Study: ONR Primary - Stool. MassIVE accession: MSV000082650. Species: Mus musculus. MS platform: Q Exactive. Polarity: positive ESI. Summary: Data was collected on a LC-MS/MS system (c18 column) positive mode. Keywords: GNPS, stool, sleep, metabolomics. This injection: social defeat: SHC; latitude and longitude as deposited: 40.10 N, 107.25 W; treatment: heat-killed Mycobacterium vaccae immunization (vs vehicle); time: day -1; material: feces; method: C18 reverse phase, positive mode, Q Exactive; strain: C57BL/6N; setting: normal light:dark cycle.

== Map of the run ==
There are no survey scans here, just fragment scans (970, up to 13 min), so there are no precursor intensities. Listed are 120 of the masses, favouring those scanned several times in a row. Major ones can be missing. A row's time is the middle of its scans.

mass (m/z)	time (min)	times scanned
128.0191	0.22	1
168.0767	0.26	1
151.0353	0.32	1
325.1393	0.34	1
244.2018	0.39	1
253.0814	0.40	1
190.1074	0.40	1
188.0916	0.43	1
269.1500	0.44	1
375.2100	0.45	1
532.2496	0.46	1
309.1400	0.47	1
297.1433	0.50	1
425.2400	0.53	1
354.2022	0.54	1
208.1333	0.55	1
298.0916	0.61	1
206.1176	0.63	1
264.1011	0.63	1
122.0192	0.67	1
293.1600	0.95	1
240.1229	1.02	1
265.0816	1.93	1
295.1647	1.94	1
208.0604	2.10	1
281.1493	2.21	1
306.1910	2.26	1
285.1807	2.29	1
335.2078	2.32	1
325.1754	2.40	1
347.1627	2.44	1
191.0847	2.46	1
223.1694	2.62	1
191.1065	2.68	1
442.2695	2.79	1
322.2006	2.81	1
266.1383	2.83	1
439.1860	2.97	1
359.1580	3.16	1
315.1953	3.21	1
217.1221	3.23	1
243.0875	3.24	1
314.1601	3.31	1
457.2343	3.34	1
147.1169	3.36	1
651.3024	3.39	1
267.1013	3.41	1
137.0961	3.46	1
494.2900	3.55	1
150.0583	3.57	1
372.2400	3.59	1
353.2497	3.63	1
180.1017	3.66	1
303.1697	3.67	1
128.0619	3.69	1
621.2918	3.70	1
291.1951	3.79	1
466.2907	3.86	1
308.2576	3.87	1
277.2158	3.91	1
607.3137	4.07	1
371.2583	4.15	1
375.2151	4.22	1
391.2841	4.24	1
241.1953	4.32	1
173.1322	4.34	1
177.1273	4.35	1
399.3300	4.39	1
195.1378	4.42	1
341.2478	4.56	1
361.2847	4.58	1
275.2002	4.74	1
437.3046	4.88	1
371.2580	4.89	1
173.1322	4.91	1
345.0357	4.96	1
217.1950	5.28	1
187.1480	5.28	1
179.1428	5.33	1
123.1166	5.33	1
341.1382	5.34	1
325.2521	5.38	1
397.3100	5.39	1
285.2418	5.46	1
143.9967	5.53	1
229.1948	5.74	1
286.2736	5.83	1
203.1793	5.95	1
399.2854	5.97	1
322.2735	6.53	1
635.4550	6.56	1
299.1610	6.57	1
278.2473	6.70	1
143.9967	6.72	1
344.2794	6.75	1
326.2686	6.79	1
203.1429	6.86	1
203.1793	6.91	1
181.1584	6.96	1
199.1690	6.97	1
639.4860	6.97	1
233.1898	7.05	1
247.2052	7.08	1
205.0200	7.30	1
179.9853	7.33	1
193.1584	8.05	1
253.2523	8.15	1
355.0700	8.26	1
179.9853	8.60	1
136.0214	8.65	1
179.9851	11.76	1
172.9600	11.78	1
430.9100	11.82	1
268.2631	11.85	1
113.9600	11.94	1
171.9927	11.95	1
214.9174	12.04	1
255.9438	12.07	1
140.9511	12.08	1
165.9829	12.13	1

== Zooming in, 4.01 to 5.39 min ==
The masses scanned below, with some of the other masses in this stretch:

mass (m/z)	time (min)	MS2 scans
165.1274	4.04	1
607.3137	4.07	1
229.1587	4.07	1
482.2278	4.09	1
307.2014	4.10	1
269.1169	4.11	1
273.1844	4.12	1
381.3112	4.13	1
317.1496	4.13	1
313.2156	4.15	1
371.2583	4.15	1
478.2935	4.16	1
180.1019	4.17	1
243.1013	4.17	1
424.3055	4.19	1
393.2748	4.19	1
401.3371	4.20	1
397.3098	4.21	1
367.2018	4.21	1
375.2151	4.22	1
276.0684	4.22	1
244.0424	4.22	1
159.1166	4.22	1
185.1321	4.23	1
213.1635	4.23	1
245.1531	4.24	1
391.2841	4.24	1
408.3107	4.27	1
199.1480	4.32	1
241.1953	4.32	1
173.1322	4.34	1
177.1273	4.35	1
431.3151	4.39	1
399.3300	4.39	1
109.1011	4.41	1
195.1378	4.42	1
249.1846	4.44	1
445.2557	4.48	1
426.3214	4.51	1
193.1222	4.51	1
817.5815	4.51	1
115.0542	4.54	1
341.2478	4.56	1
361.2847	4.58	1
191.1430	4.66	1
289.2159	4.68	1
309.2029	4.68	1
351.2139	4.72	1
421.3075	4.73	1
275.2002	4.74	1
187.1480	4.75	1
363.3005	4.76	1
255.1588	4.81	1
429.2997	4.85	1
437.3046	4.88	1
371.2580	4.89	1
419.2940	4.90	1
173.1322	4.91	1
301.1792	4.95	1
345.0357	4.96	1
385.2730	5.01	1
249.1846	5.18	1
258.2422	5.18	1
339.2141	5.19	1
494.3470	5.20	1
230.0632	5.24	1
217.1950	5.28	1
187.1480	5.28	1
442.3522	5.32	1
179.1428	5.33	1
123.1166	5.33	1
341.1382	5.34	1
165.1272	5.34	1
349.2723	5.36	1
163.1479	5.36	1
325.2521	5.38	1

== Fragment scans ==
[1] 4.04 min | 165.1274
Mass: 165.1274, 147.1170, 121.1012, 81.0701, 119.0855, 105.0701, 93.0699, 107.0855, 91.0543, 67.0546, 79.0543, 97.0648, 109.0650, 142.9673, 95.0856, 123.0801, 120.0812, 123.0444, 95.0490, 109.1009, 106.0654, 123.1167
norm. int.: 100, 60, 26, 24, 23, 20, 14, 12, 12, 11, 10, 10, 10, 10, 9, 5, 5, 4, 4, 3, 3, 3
The ion is C11H17O+. Likely class: Organooxygen compounds.
Peak assignments: m/z 165.1274 precursor; m/z 147.1170 C11H15+ loss of H2O; m/z 123.1167 C9H15+ loss of C2H2O; m/z 123.0801 C8H11O+ loss of C3H6; m/z 121.1012 C9H13+ loss of C2H4O; m/z 119.0855 C9H11+ loss of C2H6O; m/z 109.1009 C8H13+ loss of C3H4O; m/z 109.0650 C7H9O+ loss of C4H8; m/z 107.0855 C8H11+ loss of C3H6O; m/z 105.0701 C8H9+ loss of C3H8O; m/z 97.0648 C6H9O+ loss of C5H8; m/z 95.0856 C7H11+ loss of C4H6O; m/z 95.0490 C6H7O+ loss of C5H10; m/z 93.0699 C7H9+ loss of C4H8O; m/z 91.0543 C7H7+ loss of C4H10O; m/z 81.0701 C6H9+ loss of C5H8O; m/z 79.0543 C6H7+ loss of C5H10O; m/z 67.0546 C5H7+ loss of C6H10O

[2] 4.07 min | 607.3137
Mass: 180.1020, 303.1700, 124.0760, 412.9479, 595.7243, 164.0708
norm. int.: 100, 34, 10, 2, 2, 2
The ion is C33H43N4O7+. Likely class: Tetrapyrroles and derivatives.
Peak assignments: m/z 303.1700 C17H23N2O3+; m/z 180.1020 C10H14NO2+; m/z 124.0760 C7H10NO+

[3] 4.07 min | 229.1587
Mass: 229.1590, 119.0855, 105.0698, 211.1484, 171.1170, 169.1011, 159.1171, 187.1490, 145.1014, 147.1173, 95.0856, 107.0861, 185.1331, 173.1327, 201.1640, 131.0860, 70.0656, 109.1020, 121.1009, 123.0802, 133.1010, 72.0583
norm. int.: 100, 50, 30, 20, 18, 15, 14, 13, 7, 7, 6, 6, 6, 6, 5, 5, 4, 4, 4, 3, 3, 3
The ion is C16H21O+.
Peak assignments: m/z 229.1590 precursor; m/z 211.1484 C16H19+ loss of H2O; m/z 201.1640 C15H21+ loss of CO; m/z 187.1490 C14H19+ loss of C2H2O; m/z 185.1331 C14H17+ loss of C2H4O; m/z 173.1327 C13H17+ loss of C3H4O; m/z 171.1170 C13H15+ loss of C3H6O; m/z 169.1011 C13H13+ loss of C3H8O; m/z 159.1171 C12H15+ loss of C4H6O; m/z 147.1173 C11H15+ loss of C5H6O; m/z 145.1014 C11H13+ loss of C5H8O; m/z 133.1010 C10H13+ loss of C6H8O; m/z 131.0860 C10H11+ loss of C6H10O; m/z 123.0802 C8H11O+; m/z 121.1009 C9H13+; m/z 119.0855 C9H11+; m/z 109.1020 C8H13+; m/z 107.0861 C8H11+; m/z 105.0698 C8H9+; m/z 95.0856 C7H11+

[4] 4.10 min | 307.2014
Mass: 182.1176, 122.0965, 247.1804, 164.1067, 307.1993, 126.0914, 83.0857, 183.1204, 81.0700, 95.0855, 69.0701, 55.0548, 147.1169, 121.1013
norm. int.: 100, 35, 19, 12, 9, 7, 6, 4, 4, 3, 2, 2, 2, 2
Best ion formula, uncertain: C17H27N2O3+.
Peak assignments: m/z 307.1993 precursor; m/z 247.1804 C15H23N2O+ loss of C2H4O2; m/z 182.1176 C10H16NO2+; m/z 164.1067 C10H14NO+; m/z 126.0914 C7H12NO+; m/z 122.0965 C8H12N+; m/z 83.0857 C6H11+

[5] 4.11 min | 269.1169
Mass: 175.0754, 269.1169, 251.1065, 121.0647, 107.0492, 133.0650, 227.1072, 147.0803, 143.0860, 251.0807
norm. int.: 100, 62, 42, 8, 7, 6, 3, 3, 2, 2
The ion is C17H17O3+.
Peak assignments: m/z 269.1169 precursor; m/z 251.1065 C17H15O2+ loss of H2O; m/z 175.0754 C11H11O2+ loss of C6H6O; m/z 133.0650 C9H9O+; m/z 121.0647 C8H9O+; m/z 107.0492 C7H7O+

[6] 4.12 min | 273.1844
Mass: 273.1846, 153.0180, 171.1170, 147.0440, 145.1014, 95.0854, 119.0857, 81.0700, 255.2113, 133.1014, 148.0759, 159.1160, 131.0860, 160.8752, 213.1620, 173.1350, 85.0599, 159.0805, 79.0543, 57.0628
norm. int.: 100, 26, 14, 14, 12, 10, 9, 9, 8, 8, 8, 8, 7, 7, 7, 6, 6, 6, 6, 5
Best ion formula, uncertain: C18H25O2+.
Peak assignments: m/z 273.1846 precursor; m/z 171.1170 C13H15+; m/z 159.1160 C12H15+; m/z 159.0805 C11H11O+; m/z 147.0440 C9H7O2+; m/z 145.1014 C11H13+; m/z 133.1014 C10H13+; m/z 131.0860 C10H11+; m/z 119.0857 C9H11+; m/z 95.0854 C7H11+; m/z 81.0700 C6H9+; m/z 79.0543 C6H7+

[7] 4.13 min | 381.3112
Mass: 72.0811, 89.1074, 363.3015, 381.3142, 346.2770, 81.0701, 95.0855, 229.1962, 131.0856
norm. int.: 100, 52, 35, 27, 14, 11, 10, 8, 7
C22H41N2O3+; most likely C22H40N2O3 as [M+H]+. No structure assigned.
Peak assignments: m/z 381.3142 precursor; m/z 363.3015 C22H39N2O2+ loss of H2O; m/z 131.0856 C10H11+; m/z 95.0855 C7H11+; m/z 89.1074 C4H13N2+; m/z 81.0701 C6H9+; m/z 72.0811 C4H10N+
Possible structures for C22H40N2O3 [M+H]+ (probability): CCCCCC(O)C=CC1CCC(=O)C1CCCCC(=O)NCCCCN (in silico), p=0.11; not listed, p=0.89

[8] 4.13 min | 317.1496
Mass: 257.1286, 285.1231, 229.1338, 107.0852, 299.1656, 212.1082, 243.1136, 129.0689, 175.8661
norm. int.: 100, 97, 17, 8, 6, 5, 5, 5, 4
C17H21N2O4+; most likely C17H20N2O4 as [M+H]+. No structure assigned.
Peak assignments: m/z 285.1231 C16H17N2O3+ loss of CH4O; m/z 257.1286 C15H17N2O2+ loss of C2H4O2; m/z 243.1136 C14H15N2O2+ loss of C3H6O2; m/z 229.1338 C14H17N2O+ loss of C3H4O3; m/z 107.0852 C8H11+

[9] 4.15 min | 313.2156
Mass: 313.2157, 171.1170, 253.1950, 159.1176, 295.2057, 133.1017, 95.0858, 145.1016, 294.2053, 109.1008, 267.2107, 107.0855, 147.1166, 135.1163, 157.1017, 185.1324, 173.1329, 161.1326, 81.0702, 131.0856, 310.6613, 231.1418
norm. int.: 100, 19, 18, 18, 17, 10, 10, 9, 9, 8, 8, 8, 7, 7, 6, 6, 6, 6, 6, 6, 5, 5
The ion is C21H29O2+.
Peak assignments: m/z 313.2157 precursor; m/z 295.2057 C21H27O+ loss of H2O; m/z 267.2107 C20H27+ loss of CH2O2; m/z 253.1950 C19H25+ loss of C2H4O2; m/z 185.1324 C14H17+; m/z 173.1329 C13H17+; m/z 171.1170 C13H15+; m/z 161.1326 C12H17+; m/z 159.1176 C12H15+; m/z 157.1017 C12H13+; m/z 147.1166 C11H15+; m/z 145.1016 C11H13+; m/z 135.1163 C10H15+; m/z 133.1017 C10H13+; m/z 131.0856 C10H11+; m/z 109.1008 C8H13+; m/z 107.0855 C8H11+; m/z 95.0858 C7H11+; m/z 81.0702 C6H9+
Possible structures (probability): CC(=O)OC1CCC2(C)C(=CCC3C4=CCC(O)C4(C)CCC32)C1 as [M+H-H2O]+, p=0.06; CC12CCC(O)CC1C(O)CC1C2CCC2(C)C3CC(=O)OC3CC12 as [M+H-2H2O]+, p=0.04; not listed, p=0.90

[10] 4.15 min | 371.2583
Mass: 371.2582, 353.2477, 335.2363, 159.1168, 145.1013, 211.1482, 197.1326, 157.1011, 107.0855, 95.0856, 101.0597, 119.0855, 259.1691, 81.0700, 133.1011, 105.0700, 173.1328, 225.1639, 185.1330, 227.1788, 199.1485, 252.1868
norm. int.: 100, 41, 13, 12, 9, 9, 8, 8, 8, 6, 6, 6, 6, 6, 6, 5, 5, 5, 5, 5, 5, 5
The ion is C24H35O3+. Likely class: Steroids and steroid derivatives. May be an in-source fragment.
Peak assignments: m/z 371.2582 precursor; m/z 353.2477 C24H33O2+ loss of H2O; m/z 335.2363 C24H31O+ loss of 2 H2O; m/z 259.1691 C17H23O2+; m/z 252.1868 C19H24+•; m/z 227.1788 C17H23+; m/z 225.1639 C17H21+; m/z 211.1482 C16H19+; m/z 199.1485 C15H19+; m/z 197.1326 C15H17+; m/z 185.1330 C14H17+; m/z 173.1328 C13H17+; m/z 159.1168 C12H15+; m/z 157.1011 C12H13+; m/z 145.1013 C11H13+; m/z 133.1011 C10H13+; m/z 119.0855 C9H11+; m/z 107.0855 C8H11+; m/z 105.0700 C8H9+; m/z 101.0597 C5H9O2+; m/z 95.0856 C7H11+; m/z 81.0700 C6H9+

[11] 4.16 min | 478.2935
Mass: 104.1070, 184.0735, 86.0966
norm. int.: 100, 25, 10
C23H45NO7P+; most likely C23H44NO7P as [M+H]+. No structure assigned. Likely class: Glycerophospholipids.
Peak assignments: m/z 184.0735 C5H15NO4P+; m/z 104.1070 C5H14NO+; m/z 86.0966 C5H12N+

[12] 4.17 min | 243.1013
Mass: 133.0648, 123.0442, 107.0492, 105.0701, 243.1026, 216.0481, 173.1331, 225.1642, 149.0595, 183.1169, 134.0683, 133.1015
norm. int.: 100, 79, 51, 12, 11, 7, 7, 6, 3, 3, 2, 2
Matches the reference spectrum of Equol. Formula C15H14O3, ion [M+H]+, structure Oc1ccc(C2COc3cc(O)ccc3C2)cc1. Belongs to Phenylpropanoids and polyketides / Isoflavonoids.
Peak assignments: m/z 243.1026 precursor; m/z 149.0595 C9H9O2+ (piece *C1COc2cc(O)ccc2C1); m/z 133.0648 C9H9O+; m/z 123.0442 C7H7O2+; m/z 107.0492 C7H7O+ hydroxybenzyl; m/z 105.0701 C8H9+

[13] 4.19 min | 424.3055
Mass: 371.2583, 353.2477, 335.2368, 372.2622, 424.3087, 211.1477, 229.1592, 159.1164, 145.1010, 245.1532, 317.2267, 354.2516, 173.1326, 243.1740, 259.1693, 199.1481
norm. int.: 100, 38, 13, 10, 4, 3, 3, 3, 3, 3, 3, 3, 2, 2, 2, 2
[M+NH4]+ of C24H38O5; probably 3-Dehydrocholic acid, CC(CCC(=O)O)C1CCC2C3C(O)CC4CC(=O)CCC4(C)C3CC(O)C12C or a near isomer. Likely class: Steroids and steroid derivatives.
Peak assignments: m/z 424.3087 precursor; m/z 371.2583 C24H35O3+ loss of 2 H2O + NH3; m/z 353.2477 C24H33O2+; m/z 335.2368 C24H31O+
Possible structures for C24H38O5 [M+NH4]+ (probability): 3-Dehydrocholic acid, CC(CCC(=O)O)C1CCC2C3C(O)CC4CC(=O)CCC4(C)C3CC(O)C12C, p=0.39; not listed, p=0.61

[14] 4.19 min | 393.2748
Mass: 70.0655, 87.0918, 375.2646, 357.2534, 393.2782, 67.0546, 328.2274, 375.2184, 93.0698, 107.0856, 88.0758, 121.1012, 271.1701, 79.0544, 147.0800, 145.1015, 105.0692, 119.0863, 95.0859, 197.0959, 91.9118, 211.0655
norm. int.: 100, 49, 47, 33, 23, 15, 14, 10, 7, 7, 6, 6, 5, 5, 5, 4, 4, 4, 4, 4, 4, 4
C22H37N2O4+; most likely C22H36N2O4 as [M+H]+. No structure assigned.
Peak assignments: m/z 393.2782 precursor; m/z 375.2646 C22H35N2O3+ loss of H2O; m/z 357.2534 C22H33N2O2+ loss of 2 H2O; m/z 328.2274 C21H30NO2+; m/z 197.0959 C14H13O+; m/z 147.0800 C10H11O+; m/z 145.1015 C11H13+; m/z 121.1012 C9H13+; m/z 119.0863 C9H11+; m/z 107.0856 C8H11+; m/z 105.0692 C8H9+; m/z 95.0859 C7H11+; m/z 93.0698 C7H9+; m/z 88.0758 C4H10NO+; m/z 87.0918 C4H11N2+; m/z 79.0544 C6H7+; m/z 70.0655 C4H8N+; m/z 67.0546 C5H7+

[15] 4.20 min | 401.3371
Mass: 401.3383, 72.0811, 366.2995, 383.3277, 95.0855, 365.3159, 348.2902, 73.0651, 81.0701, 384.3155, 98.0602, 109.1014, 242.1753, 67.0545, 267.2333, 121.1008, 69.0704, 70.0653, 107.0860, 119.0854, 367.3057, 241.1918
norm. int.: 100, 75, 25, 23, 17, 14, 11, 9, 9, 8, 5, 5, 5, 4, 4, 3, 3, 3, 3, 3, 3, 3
C22H45N2O4+; most likely C22H44N2O4 as [M+H]+. No structure assigned.
Peak assignments: m/z 401.3383 precursor; m/z 383.3277 C22H43N2O3+ loss of H2O; m/z 366.2995 C22H40NO3+ loss of H2O + NH3; m/z 365.3159 C22H41N2O2+ loss of 2 H2O; m/z 348.2902 C22H38NO2+ loss of 2 H2O + NH3; m/z 242.1753 C13H24NO3+; m/z 121.1008 C9H13+; m/z 109.1014 C8H13+; m/z 98.0602 C5H8NO+; m/z 95.0855 C7H11+; m/z 81.0701 C6H9+; m/z 73.0651 C4H9O+; m/z 72.0811 C4H10N+; m/z 69.0704 C5H9+; m/z 67.0545 C5H7+

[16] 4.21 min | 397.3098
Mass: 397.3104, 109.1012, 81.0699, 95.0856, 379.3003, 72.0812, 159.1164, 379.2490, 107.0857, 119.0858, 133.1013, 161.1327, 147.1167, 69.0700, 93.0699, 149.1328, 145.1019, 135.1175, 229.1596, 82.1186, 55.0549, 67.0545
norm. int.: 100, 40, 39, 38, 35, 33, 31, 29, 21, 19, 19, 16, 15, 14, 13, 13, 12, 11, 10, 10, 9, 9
The ion is C27H41O2+.
Peak assignments: m/z 397.3104 precursor; m/z 379.3003 C27H39O+ loss of H2O; m/z 229.1596 C16H21O+; m/z 161.1327 C12H17+; m/z 159.1164 C12H15+; m/z 149.1328 C11H17+; m/z 147.1167 C11H15+; m/z 145.1019 C11H13+; m/z 135.1175 C10H15+; m/z 133.1013 C10H13+; m/z 119.0858 C9H11+; m/z 109.1012 C8H13+; m/z 107.0857 C8H11+; m/z 95.0856 C7H11+; m/z 93.0699 C7H9+; m/z 81.0699 C6H9+; m/z 69.0700 C5H9+; m/z 67.0545 C5H7+; m/z 55.0549 C4H7+
Possible structures (probability): Calcitetrol, C=C1C(=CC=C2CCCC3(C)C2CCC3C(C)CCC(O)C(C)(C)O)CC(O)CC1O as [M+H-2H2O]+, p=0.07; delta7-Dafachronic acid, CC(CCCC(C)C1CCC2C3=CCC4CC(=O)CCC4(C)C3CCC21C)C(=O)O as [M+H-H2O]+, p=0.03; not listed, p=0.90

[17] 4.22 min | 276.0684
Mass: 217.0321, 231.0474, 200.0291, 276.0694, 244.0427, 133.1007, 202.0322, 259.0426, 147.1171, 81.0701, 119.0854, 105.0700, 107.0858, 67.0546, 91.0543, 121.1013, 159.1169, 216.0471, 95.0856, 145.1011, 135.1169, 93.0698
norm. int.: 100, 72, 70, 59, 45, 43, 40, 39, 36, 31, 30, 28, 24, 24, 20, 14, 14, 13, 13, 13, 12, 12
The ion is C14H14NO3S+.
Peak assignments: m/z 276.0694 precursor; m/z 259.0426 C14H11O3S+ loss of NH3; m/z 244.0427 C13H10NO2S+ loss of CH4O; m/z 231.0474 C13H11O2S+ loss of CH3NO; m/z 217.0321 C12H9O2S+ loss of C2H5NO; m/z 216.0471 C12H10NOS+ loss of C2H4O2; m/z 202.0322 C11H8NOS+ loss of C3H6O2; m/z 200.0291 C12H8OS+•; m/z 145.1011 C11H13+; m/z 119.0854 C9H11+; m/z 107.0858 C8H11+; m/z 105.0700 C8H9+; m/z 93.0698 C7H9+; m/z 91.0543 C7H7+; m/z 81.0701 C6H9+; m/z 67.0546 C5H7+

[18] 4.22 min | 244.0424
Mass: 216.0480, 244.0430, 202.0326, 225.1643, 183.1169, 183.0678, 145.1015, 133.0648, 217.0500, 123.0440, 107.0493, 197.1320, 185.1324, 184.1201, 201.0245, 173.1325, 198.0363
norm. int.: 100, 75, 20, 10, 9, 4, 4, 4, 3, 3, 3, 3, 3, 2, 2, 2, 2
The ion is C13H10NO2S+.
Peak assignments: m/z 244.0430 precursor; m/z 216.0480 C12H10NOS+ loss of CO; m/z 202.0326 C11H8NOS+ loss of C2H2O

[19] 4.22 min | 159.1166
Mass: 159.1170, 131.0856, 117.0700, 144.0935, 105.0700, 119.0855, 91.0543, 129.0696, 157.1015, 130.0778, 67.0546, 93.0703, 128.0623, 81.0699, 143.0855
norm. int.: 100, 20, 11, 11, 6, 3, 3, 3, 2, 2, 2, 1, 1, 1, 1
The ion is C12H15+.
Peak assignments: m/z 159.1170 precursor; m/z 144.0935 C11H12+•; m/z 131.0856 C10H11+ loss of C2H4; m/z 129.0696 C10H9+ loss of C2H6; m/z 119.0855 C9H11+ loss of C3H4; m/z 117.0700 C9H9+ loss of C3H6; m/z 105.0700 C8H9+ loss of C4H6; m/z 91.0543 C7H7+ loss of C5H8; m/z 67.0546 C5H7+ loss of C7H8

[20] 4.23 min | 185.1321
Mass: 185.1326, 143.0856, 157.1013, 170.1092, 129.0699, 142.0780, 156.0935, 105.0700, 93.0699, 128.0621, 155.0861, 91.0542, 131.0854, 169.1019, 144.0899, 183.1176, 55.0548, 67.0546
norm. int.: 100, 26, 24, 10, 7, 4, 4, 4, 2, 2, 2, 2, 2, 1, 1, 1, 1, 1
The ion is C14H17+.
Peak assignments: m/z 185.1326 precursor; m/z 170.1092 C13H14+•; m/z 157.1013 C12H13+ loss of C2H4; m/z 156.0935 C12H12+•; m/z 155.0861 C12H11+ loss of C2H6; m/z 143.0856 C11H11+ loss of C3H6; m/z 142.0780 C11H10+•; m/z 131.0854 C10H11+ loss of C4H6; m/z 129.0699 C10H9+ loss of C4H8; m/z 105.0700 C8H9+ loss of C6H8; m/z 93.0699 C7H9+ loss of C7H8; m/z 91.0542 C7H7+ loss of C7H10

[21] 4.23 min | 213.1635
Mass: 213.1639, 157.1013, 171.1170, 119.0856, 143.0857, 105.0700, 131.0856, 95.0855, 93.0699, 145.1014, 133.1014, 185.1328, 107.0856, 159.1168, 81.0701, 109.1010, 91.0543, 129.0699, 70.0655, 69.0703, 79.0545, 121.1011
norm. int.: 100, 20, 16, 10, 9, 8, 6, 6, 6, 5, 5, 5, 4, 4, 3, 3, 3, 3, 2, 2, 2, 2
The ion is best explained as C16H21+.
Peak assignments: m/z 213.1639 precursor; m/z 185.1328 C14H17+ loss of C2H4; m/z 171.1170 C13H15+ loss of C3H6; m/z 159.1168 C12H15+ loss of C4H6; m/z 157.1013 C12H13+ loss of C4H8; m/z 145.1014 C11H13+ loss of C5H8; m/z 143.0857 C11H11+ loss of C5H10; m/z 133.1014 C10H13+ loss of C6H8; m/z 131.0856 C10H11+ loss of C6H10; m/z 129.0699 C10H9+ loss of C6H12; m/z 121.1011 C9H13+ loss of C7H8; m/z 119.0856 C9H11+ loss of C7H10; m/z 109.1010 C8H13+; m/z 107.0856 C8H11+; m/z 105.0700 C8H9+; m/z 95.0855 C7H11+; m/z 93.0699 C7H9+; m/z 91.0543 C7H7+; m/z 81.0701 C6H9+; m/z 79.0545 C6H7+; m/z 69.0703 C5H9+

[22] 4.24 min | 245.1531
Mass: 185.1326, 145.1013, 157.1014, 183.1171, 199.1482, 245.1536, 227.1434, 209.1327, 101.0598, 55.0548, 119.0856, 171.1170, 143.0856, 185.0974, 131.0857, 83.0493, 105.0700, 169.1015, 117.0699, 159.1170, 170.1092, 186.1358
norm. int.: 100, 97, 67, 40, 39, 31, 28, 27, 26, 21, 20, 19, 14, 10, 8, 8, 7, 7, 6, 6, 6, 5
The ion is C16H21O2+.
Peak assignments: m/z 245.1536 precursor; m/z 227.1434 C16H19O+ loss of H2O; m/z 209.1327 C16H17+ loss of 2 H2O; m/z 199.1482 C15H19+ loss of CH2O2; m/z 185.1326 C14H17+ loss of C2H4O2; m/z 183.1171 C14H15+ loss of C2H6O2; m/z 171.1170 C13H15+ loss of C3H6O2; m/z 169.1015 C13H13+ loss of C3H8O2; m/z 159.1170 C12H15+ loss of C4H6O2; m/z 157.1014 C12H13+ loss of C4H8O2; m/z 145.1013 C11H13+; m/z 143.0856 C11H11+; m/z 131.0857 C10H11+; m/z 119.0856 C9H11+; m/z 117.0699 C9H9+; m/z 105.0700 C8H9+; m/z 101.0598 C5H9O2+; m/z 83.0493 C5H7O+; m/z 55.0548 C4H7+

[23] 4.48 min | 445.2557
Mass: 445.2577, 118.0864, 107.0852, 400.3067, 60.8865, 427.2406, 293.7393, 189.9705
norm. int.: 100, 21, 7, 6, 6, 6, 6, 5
Best ion formula, uncertain: C24H38NaO6+.

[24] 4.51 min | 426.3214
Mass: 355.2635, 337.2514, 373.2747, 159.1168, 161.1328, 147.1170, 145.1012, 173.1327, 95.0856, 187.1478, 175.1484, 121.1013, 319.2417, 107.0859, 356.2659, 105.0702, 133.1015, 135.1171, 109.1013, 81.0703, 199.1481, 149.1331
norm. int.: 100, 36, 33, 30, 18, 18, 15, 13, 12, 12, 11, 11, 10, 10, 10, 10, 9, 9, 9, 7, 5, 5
[M+NH4]+ of C24H40O5, probably Muricholic acid, CC(CCC(=O)O)C1CCC2C3C(O)C(O)C4CC(O)CCC4(C)C3CCC12C. Likely class: Steroids and steroid derivatives.
Peak assignments: m/z 373.2747 C24H37O3+ loss of 2 H2O + NH3; m/z 355.2635 C24H35O2+; m/z 337.2514 C24H33O+; m/z 199.1481 C15H19+; m/z 187.1478 C14H19+; m/z 175.1484 C13H19+; m/z 173.1327 C13H17+; m/z 161.1328 C12H17+; m/z 159.1168 C12H15+; m/z 149.1331 C11H17+; m/z 147.1170 C11H15+; m/z 145.1012 C11H13+; m/z 135.1171 C10H15+; m/z 133.1015 C10H13+; m/z 121.1013 C9H13+; m/z 109.1013 C8H13+; m/z 107.0859 C8H11+; m/z 105.0702 C8H9+; m/z 95.0856 C7H11+; m/z 81.0703 C6H9+
Possible structures for C24H40O5 [M+NH4]+ (probability): Muricholic acid, CC(CCC(=O)O)C1CCC2C3C(O)C(O)C4CC(O)CCC4(C)C3CCC12C, p=0.73; CC(CCC(=O)O)C1CCC2C3C(O)CC4CC(O)CCC4(C)C3C(O)CC12C, p=0.05; not listed, p=0.22

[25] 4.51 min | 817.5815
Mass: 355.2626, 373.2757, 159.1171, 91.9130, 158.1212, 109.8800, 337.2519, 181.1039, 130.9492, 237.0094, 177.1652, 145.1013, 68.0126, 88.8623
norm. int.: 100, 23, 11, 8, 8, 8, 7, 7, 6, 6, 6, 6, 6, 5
Appears at about the same time as scan 24, and the two masses fit one molecule, C24H40O5, as [M+NH4]+ there and [2M+H]+ here. Tentatively Muricholic acid, CC(CCC(=O)O)C1CCC2C3C(O)C(O)C4CC(O)CCC4(C)C3CCC12C (C24H40O5, [2M+H]+). Likely class: Steroids and steroid derivatives. Another ion of the same compound would help confirm this.
Peak assignments: m/z 355.2626 C24H35O2+; m/z 337.2519 C24H33O+; m/z 159.1171 C12H15+; m/z 145.1013 C11H13+

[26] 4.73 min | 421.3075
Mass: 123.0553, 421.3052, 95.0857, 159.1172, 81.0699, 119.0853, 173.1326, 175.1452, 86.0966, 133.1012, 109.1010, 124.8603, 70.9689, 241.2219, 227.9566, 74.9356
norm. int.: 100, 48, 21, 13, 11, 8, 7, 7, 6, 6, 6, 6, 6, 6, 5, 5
Best ion formula, uncertain: C29H41O2+. This scan alone may not settle the call. Much of the strong signal is not assigned to this ion.

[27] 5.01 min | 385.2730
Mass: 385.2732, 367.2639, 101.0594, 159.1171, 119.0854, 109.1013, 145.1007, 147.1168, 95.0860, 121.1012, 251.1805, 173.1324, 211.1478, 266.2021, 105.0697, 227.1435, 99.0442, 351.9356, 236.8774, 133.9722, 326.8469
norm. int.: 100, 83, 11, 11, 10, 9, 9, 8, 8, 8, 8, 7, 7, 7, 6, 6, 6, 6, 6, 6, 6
The ion is C25H37O3+. Likely class: Steroids and steroid derivatives.
Peak assignments: m/z 385.2732 precursor; m/z 367.2639 C25H35O2+ loss of H2O; m/z 251.1805 C19H23+; m/z 227.1435 C16H19O+; m/z 211.1478 C16H19+; m/z 173.1324 C13H17+; m/z 159.1171 C12H15+; m/z 147.1168 C11H15+; m/z 145.1007 C11H13+; m/z 121.1012 C9H13+; m/z 119.0854 C9H11+; m/z 109.1013 C8H13+; m/z 105.0697 C8H9+; m/z 101.0594 C5H9O2+; m/z 99.0442 C5H7O2+; m/z 95.0860 C7H11+

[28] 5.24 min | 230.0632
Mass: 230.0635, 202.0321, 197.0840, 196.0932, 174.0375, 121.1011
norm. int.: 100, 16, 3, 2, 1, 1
C13H12NOS+; most likely C13H11NOS as [M+H]+. No structure assigned.
Peak assignments: m/z 230.0635 precursor; m/z 202.0321 C11H8NOS+ loss of C2H4; m/z 197.0840 C13H11NO+•; m/z 174.0375 C10H8NS+ loss of C3H4O
Possible structures for C13H11NOS [M+H]+ (probability): CCN1C(=O)c2cccc3c(S)ccc1c23 (in silico), p=0.15; not listed, p=0.85

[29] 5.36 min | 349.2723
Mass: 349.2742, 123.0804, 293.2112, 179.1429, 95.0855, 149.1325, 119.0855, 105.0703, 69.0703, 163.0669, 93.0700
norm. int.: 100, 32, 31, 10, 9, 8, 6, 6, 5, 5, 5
Precursor loses C4H8 to 293.2112. Candidate ion formulas, none certain: C22H37O3+ 0.54. Assuming C22H37O3+: assigned product ions: 293.2112 C18H29O3+, 179.1429 C12H19O+, 149.1325 C11H17+, 123.0804 C8H11O+, 119.0855 C9H11+, 105.0703 C8H9+, 95.0855 C7H11+, 93.0700 C7H9+, 69.0703 C5H9+. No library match.

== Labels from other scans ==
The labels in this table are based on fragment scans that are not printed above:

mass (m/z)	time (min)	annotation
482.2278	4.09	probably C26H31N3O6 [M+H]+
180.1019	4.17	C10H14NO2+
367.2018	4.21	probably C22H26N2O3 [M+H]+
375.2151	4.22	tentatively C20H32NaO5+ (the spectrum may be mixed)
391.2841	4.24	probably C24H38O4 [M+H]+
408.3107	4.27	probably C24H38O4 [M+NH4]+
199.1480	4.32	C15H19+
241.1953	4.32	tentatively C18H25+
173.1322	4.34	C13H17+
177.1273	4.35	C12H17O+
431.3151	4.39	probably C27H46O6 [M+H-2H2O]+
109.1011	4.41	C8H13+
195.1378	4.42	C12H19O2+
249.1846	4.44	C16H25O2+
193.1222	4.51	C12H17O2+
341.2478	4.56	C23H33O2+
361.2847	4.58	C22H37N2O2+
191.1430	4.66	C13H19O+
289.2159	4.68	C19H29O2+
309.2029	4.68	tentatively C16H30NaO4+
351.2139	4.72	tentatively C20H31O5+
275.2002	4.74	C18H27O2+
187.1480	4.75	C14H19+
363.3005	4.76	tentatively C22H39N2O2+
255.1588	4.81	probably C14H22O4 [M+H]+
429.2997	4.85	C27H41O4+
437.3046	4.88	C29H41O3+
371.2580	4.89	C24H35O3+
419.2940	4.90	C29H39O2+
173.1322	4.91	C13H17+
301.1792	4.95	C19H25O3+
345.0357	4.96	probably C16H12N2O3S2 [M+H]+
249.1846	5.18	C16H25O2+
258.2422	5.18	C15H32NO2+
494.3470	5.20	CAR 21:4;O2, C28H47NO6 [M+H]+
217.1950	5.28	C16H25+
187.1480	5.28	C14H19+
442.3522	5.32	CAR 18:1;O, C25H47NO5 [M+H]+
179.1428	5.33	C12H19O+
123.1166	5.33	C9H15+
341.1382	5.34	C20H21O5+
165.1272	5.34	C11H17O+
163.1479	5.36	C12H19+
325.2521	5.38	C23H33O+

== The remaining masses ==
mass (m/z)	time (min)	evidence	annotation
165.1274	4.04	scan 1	C11H17O+
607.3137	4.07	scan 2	C33H43N4O7+
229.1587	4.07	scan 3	C16H21O+
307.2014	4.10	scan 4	tentatively C17H27N2O3+
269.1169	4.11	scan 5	C17H17O3+
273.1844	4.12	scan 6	tentatively C18H25O2+
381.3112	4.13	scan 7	probably C22H40N2O3 [M+H]+
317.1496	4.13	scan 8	probably C17H20N2O4 [M+H]+
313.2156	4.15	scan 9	C21H29O2+
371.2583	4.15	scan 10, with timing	probably [M+H-2H2O]+ of the molecule that gives 424.3055 (likely 3-Dehydrocholic acid or an isomer)
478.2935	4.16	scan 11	probably C23H44NO7P [M+H]+
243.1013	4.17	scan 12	putatively Equol, C15H14O3 [M+H]+
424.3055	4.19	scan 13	likely 3-Dehydrocholic acid or an isomer, C24H38O5 [M+NH4]+
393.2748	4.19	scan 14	probably C22H36N2O4 [M+H]+
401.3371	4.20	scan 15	probably C22H44N2O4 [M+H]+
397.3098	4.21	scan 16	C27H41O2+
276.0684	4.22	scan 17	C14H14NO3S+
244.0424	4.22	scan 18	C13H10NO2S+
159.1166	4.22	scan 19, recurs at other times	C12H15+ (perhaps background, or a peak's tail)
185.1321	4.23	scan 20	C14H17+
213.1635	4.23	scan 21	C16H21+
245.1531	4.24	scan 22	C16H21O2+
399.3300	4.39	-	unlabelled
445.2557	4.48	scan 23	tentatively C24H38NaO6+
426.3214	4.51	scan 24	likely Muricholic acid, C24H40O5 [M+NH4]+
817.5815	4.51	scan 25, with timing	probably [2M+H]+ of the molecule that gives 426.3214 (likely Muricholic acid)
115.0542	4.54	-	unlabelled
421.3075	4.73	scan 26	tentatively C29H41O2+ (the spectrum may be mixed)
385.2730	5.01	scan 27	C25H37O3+
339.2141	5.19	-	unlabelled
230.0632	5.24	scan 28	probably C13H11NOS [M+H]+
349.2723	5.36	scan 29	unlabelled

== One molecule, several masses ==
- At 4.19 min, 2 masses probably come from one molecule, likely 3-Dehydrocholic acid or an isomer (C24H38O5): 424.3055 [M+NH4]+ and 371.2583 [M+H-2H2O]+.
- At 4.51 min, 2 masses probably come from one molecule, likely Muricholic acid (C24H40O5): 426.3214 [M+NH4]+ and 817.5815 [2M+H]+.